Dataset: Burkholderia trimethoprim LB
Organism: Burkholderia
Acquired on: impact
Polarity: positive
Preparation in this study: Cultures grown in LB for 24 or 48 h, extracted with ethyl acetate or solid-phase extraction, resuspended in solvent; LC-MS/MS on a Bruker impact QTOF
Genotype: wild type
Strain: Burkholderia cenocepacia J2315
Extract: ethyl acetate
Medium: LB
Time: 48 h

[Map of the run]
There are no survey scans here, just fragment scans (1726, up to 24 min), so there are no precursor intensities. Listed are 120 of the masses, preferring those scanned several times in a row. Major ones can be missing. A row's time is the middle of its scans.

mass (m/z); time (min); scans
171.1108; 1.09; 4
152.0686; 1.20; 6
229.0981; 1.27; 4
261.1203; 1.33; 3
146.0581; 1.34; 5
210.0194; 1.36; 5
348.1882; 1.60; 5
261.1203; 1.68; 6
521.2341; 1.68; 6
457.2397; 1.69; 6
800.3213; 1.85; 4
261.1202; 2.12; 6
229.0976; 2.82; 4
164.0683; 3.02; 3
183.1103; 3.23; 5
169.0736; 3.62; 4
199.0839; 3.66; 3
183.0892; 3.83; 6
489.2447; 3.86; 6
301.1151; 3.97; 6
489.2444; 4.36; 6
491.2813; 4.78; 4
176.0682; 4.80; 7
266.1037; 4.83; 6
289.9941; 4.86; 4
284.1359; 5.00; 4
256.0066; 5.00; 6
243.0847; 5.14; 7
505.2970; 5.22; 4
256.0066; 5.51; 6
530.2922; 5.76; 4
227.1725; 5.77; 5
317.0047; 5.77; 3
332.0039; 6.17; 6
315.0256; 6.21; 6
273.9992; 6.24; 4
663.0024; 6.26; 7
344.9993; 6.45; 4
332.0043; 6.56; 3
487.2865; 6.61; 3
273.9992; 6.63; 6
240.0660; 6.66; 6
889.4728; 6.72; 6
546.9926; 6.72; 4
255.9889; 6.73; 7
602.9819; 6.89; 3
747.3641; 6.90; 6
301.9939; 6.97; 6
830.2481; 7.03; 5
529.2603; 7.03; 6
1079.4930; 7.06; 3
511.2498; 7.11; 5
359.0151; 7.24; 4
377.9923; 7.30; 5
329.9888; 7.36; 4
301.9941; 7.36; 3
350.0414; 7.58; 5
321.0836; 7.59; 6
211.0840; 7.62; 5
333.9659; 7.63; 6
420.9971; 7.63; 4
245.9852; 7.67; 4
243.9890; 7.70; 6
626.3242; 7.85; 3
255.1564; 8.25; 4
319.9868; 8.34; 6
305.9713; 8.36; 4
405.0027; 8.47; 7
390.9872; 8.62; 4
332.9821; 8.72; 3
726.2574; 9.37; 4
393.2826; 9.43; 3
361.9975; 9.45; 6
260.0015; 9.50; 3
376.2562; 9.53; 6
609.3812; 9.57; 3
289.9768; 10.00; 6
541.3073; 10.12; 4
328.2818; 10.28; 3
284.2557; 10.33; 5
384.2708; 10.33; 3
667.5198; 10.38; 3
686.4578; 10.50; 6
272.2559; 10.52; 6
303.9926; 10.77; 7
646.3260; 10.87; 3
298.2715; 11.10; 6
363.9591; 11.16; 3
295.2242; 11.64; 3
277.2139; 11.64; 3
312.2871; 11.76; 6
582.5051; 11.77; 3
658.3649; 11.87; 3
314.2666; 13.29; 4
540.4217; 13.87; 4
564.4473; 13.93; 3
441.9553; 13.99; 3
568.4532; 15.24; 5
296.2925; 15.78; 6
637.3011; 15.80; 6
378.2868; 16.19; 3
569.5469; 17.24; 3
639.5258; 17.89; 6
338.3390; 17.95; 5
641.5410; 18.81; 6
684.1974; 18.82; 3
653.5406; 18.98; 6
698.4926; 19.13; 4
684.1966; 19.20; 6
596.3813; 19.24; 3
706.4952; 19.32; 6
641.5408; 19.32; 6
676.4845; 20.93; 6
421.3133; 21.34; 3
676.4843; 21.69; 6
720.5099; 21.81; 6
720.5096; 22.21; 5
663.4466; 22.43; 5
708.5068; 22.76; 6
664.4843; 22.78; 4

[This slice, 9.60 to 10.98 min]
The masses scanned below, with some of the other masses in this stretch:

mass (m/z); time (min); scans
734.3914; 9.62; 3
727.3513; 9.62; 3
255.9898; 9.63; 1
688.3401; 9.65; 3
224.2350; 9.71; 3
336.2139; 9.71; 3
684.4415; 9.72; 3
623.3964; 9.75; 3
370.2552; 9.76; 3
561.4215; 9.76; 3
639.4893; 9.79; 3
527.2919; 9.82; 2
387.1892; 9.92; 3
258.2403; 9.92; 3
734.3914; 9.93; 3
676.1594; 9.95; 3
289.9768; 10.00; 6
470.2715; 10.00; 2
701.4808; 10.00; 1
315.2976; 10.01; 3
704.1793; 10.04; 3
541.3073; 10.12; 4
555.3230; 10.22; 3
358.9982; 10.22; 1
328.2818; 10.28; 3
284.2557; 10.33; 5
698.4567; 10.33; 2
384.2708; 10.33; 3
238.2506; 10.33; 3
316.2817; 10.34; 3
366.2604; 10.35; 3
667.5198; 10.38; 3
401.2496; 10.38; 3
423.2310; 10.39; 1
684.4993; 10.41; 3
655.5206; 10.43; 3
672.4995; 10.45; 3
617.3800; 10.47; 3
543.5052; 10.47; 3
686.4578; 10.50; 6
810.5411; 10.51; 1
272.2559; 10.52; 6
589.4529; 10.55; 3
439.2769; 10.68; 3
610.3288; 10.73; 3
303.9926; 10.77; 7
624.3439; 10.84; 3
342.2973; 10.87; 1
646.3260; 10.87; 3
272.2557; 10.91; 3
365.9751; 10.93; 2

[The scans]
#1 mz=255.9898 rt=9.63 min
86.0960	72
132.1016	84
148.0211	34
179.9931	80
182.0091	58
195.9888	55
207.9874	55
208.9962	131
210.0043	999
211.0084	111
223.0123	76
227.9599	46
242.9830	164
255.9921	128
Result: Unknown.

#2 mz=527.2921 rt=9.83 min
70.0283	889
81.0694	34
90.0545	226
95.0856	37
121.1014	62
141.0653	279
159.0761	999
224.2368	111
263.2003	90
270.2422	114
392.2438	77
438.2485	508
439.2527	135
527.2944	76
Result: Formula candidates: C26H43N2O9+ 0.72. If C26H43N2O9+: peaks explained: 438.2485 C23H36NO7+, 392.2438 C22H34NO5+, 270.2422 C16H32NO2+, 263.2003 C17H27O2+, 224.2368 C15H30N+, 159.0761 C6H11N2O3+, 141.0653 C6H9N2O2+, 121.1014 C9H13+, 90.0545 C3H8NO2+, 70.0283 C3H4NO+.

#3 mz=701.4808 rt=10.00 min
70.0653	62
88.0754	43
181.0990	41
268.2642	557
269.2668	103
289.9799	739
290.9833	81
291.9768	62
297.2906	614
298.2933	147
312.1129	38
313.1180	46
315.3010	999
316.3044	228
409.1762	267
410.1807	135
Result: By mass alone: 70.0653 C4H8N+. Formula candidates: C37H70N2O8P+ 0.25.

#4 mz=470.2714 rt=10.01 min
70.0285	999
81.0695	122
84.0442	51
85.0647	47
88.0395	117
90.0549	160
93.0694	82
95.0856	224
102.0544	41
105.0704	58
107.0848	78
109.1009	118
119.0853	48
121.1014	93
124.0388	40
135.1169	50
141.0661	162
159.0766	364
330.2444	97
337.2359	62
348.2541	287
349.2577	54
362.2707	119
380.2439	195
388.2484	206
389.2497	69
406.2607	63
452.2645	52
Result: Ion C24H40NO8+, likely [M+H]+ of C24H39NO8; structure open.
Annotated peaks:
- 70.0285 C3H4NO+
- 81.0695 C6H9+
- 84.0442 C4H6NO+
- 85.0647 C5H9O+
- 88.0395 C3H6NO2+
- 90.0549 C3H8NO2+
- 93.0694 C7H9+
- 95.0856 C7H11+
- 102.0544 C4H8NO2+
- 105.0704 C8H9+
- 107.0848 C8H11+
- 109.1009 C8H13+
- 119.0853 C9H11+
- 121.1014 C9H13+
- 124.0388 C6H6NO2+
- 135.1169 C10H15+
- 337.2359 C20H33O4+
- 348.2541 C21H34NO3+
- 380.2439 C21H34NO5+ (C3H6O3 lost)
- 388.2484 C23H34NO4+
- 452.2645 C24H38NO7+ (H2O lost)

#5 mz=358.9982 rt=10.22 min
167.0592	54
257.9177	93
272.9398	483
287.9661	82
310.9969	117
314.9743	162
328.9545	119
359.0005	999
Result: Likely inorganic or metal-containing ion.

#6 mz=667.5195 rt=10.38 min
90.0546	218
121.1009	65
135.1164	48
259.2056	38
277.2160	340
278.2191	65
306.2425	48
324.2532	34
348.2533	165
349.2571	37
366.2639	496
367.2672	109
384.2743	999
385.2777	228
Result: Formula candidates: C38H71N2O7+ 0.54. If C38H71N2O7+: peaks explained: 384.2743 C21H38NO5+, 366.2639 C21H36NO4+, 348.2533 C21H34NO3+, 306.2425 C19H32NO2+, 277.2160 C18H29O2+, 135.1164 C10H15+, 121.1009 C9H13+, 90.0546 C3H8NO2+.

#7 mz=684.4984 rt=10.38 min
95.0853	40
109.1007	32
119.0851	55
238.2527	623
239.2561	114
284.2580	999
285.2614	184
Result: Formula candidates: C38H70NO9+ 0.70. The first would be C38H69NO9 as [M+H]+. If C38H70NO9+: assigned product ions: 284.2580 C17H34NO2+, 238.2527 C16H32N+, 119.0851 C9H11+.

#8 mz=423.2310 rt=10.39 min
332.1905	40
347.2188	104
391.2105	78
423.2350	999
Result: Composition C21H36NaO7+; not identified further. This scan alone may not settle the call.

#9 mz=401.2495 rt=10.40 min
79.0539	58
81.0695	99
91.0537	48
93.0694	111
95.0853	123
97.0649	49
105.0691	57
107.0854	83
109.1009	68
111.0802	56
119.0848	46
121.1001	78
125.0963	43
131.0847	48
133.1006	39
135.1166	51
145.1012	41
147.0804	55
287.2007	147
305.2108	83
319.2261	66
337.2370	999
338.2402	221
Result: Ion C21H37O7+, likely [M+H]+ of C21H36O7; structure open.
Annotated peaks:
- 79.0539 C6H7+
- 81.0695 C6H9+
- 91.0537 C7H7+
- 93.0694 C7H9+
- 95.0853 C7H11+
- 97.0649 C6H9O+
- 105.0691 C8H9+
- 107.0854 C8H11+
- 109.1009 C8H13+
- 111.0802 C7H11O+
- 119.0848 C9H11+
- 121.1001 C9H13+
- 125.0963 C8H13O+
- 131.0847 C10H11+
- 135.1166 C10H15+
- 145.1012 C11H13+
- 147.0804 C10H11O+
- 287.2007 C19H27O2+
- 305.2108 C19H29O3+
- 319.2261 C20H31O3+
- 337.2370 C20H33O4+ (CH2O2 + H2O lost)

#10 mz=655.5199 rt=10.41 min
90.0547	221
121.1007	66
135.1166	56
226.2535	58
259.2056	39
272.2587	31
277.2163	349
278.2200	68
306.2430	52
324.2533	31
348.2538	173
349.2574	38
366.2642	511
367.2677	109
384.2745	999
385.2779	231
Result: Formula candidates: C37H71N2O7+ 0.61. If C37H71N2O7+: peaks explained: 384.2745 C21H38NO5+, 366.2642 C21H36NO4+, 348.2538 C21H34NO3+, 306.2430 C19H32NO2+, 277.2163 C18H29O2+, 135.1166 C10H15+, 121.1007 C9H13+, 90.0547 C3H8NO2+.

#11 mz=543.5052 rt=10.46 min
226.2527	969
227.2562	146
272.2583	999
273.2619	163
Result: Composition C32H67N2O4+; not identified further.
Annotated peaks:
- 226.2527 C15H32N+
- 272.2583 C16H34NO2+

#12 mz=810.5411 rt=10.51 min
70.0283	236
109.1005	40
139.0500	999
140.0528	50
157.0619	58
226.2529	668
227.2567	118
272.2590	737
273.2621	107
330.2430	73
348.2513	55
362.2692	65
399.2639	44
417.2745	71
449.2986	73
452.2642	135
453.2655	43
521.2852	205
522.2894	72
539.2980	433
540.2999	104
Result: By mass alone: 139.0500 C6H7N2O2+, 70.0283 C3H4NO+.

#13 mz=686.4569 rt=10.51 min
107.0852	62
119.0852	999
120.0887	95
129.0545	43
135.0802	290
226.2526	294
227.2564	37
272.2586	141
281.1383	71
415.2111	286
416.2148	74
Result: By mass alone: 135.0802 C9H11O+, 119.0852 C9H11+, 107.0852 C8H11+.

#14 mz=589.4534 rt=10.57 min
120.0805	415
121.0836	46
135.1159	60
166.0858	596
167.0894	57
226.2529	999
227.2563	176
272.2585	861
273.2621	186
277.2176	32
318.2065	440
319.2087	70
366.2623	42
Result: Ion C35H61N2O5+, likely [M+H]+ of C35H60N2O5; structure open.
Annotated peaks:
- 120.0805 C8H10N+
- 135.1159 C10H15+
- 166.0858 C9H12NO2+
- 226.2529 C15H32N+
- 272.2585 C16H34NO2+
- 318.2065 C19H28NO3+
- 366.2623 C21H36NO4+

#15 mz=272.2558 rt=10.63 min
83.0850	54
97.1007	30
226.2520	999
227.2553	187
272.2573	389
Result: Composition C16H34NO2+; not identified further. Likely class: Carboxylic acids and derivatives.
Annotated peaks:
- 83.0850 C6H11+
- 226.2520 C15H32N+ (CH2O2 lost)
- 272.2573 C16H34NO2+ precursor

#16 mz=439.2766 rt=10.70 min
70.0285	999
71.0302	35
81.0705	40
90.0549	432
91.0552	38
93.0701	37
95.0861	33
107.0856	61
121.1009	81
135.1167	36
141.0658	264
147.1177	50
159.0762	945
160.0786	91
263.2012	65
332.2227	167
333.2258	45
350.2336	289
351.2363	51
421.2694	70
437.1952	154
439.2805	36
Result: Tentative composition C23H39N2O6+.
Annotated peaks:
- 70.0285 C3H4NO+
- 90.0549 C3H8NO2+
- 107.0856 C8H11+
- 121.1009 C9H13+
- 141.0658 C6H9N2O2+
- 159.0762 C6H11N2O3+
- 332.2227 C20H30NO3+
- 350.2336 C23H30N2O+•
- 421.2694 C23H37N2O5+ (H2O lost)
- 439.2805 C23H39N2O6+ precursor

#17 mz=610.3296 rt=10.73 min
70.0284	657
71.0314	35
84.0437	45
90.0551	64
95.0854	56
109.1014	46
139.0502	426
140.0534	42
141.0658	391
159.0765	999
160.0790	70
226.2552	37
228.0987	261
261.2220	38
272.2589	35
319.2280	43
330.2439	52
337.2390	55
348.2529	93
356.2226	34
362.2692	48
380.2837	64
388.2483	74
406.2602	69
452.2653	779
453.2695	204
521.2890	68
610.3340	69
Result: By mass alone: 159.0765 C6H11N2O3+, 141.0658 C6H9N2O2+, 139.0502 C6H7N2O2+, 95.0854 C7H11+, 90.0551 C3H8NO2+, 70.0284 C3H4NO+.

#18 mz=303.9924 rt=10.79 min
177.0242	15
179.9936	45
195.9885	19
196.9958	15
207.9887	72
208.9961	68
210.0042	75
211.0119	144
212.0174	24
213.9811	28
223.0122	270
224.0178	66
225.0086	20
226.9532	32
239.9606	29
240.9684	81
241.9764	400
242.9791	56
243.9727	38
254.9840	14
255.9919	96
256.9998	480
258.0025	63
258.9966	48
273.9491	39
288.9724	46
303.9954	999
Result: Neutral losses: CH4S to 255.9919.

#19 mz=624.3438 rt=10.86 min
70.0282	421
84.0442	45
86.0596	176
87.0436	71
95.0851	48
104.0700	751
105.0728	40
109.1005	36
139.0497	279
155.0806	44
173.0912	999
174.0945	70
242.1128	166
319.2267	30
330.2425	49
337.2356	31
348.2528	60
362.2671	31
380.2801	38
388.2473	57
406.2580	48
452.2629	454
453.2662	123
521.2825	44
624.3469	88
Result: By mass alone: 173.0912 C7H13N2O3+, 139.0497 C6H7N2O2+, 104.0700 C4H10NO2+, 87.0436 C4H7O2+, 86.0596 C4H8NO+, 70.0282 C3H4NO+. Formula candidates: C31H50N3O10+ 0.29.

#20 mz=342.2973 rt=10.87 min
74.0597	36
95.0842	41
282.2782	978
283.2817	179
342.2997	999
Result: Ion C20H40NO3+, likely [M+H]+ of C20H39NO3; structure open.
Annotated peaks:
- 282.2782 C18H36NO+ (C2H4O2 lost)
- 342.2997 C20H40NO3+ precursor

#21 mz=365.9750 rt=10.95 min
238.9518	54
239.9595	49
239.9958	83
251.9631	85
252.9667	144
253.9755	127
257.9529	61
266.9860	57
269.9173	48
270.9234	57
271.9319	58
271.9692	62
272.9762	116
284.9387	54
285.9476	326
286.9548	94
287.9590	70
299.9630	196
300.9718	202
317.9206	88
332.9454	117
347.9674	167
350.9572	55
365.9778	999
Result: Likely inorganic or metal-containing ion.

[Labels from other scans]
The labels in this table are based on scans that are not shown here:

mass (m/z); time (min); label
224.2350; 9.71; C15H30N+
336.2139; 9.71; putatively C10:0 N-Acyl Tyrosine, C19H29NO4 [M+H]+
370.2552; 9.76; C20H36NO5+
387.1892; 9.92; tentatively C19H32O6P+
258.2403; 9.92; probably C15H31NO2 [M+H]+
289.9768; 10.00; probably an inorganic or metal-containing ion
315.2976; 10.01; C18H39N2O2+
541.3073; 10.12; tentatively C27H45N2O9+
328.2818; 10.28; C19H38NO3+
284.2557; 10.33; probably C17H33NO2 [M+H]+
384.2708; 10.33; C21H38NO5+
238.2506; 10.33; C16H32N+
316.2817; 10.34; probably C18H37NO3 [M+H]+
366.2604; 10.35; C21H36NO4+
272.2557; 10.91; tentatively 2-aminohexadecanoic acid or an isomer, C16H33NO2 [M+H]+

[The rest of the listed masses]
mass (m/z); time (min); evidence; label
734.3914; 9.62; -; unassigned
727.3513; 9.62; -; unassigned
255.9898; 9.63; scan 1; unassigned
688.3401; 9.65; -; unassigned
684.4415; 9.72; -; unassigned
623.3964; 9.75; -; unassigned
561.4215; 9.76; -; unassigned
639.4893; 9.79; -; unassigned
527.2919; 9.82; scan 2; unassigned
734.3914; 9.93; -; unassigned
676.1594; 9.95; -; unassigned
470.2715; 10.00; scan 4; probably C24H39NO8 [M+H]+
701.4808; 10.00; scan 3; unassigned
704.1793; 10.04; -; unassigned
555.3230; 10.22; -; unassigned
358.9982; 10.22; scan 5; probably an inorganic or metal-containing ion
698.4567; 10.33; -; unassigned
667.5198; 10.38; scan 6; unassigned
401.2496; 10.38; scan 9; probably C21H36O7 [M+H]+
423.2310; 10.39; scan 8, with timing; probably [M+Na]+ of the molecule that gives 401.2496 (C21H36O7)
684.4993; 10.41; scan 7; unassigned
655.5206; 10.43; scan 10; unassigned
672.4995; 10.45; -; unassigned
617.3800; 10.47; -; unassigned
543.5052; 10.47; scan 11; C32H67N2O4+
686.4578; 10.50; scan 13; unassigned
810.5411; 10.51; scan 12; unassigned
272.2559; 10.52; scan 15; C16H34NO2+
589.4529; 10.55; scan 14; probably C35H60N2O5 [M+H]+
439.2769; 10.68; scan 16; tentatively C23H39N2O6+
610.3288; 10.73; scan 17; unassigned
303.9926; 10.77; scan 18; unassigned
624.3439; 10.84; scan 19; unassigned
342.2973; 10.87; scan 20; probably C20H39NO3 [M+H]+
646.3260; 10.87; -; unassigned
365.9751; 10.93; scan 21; probably an inorganic or metal-containing ion

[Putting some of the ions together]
- At 10.38 min, 2 masses probably come from one molecule, C21H36O7: 401.2496 [M+H]+ and 423.2310 [M+Na]+.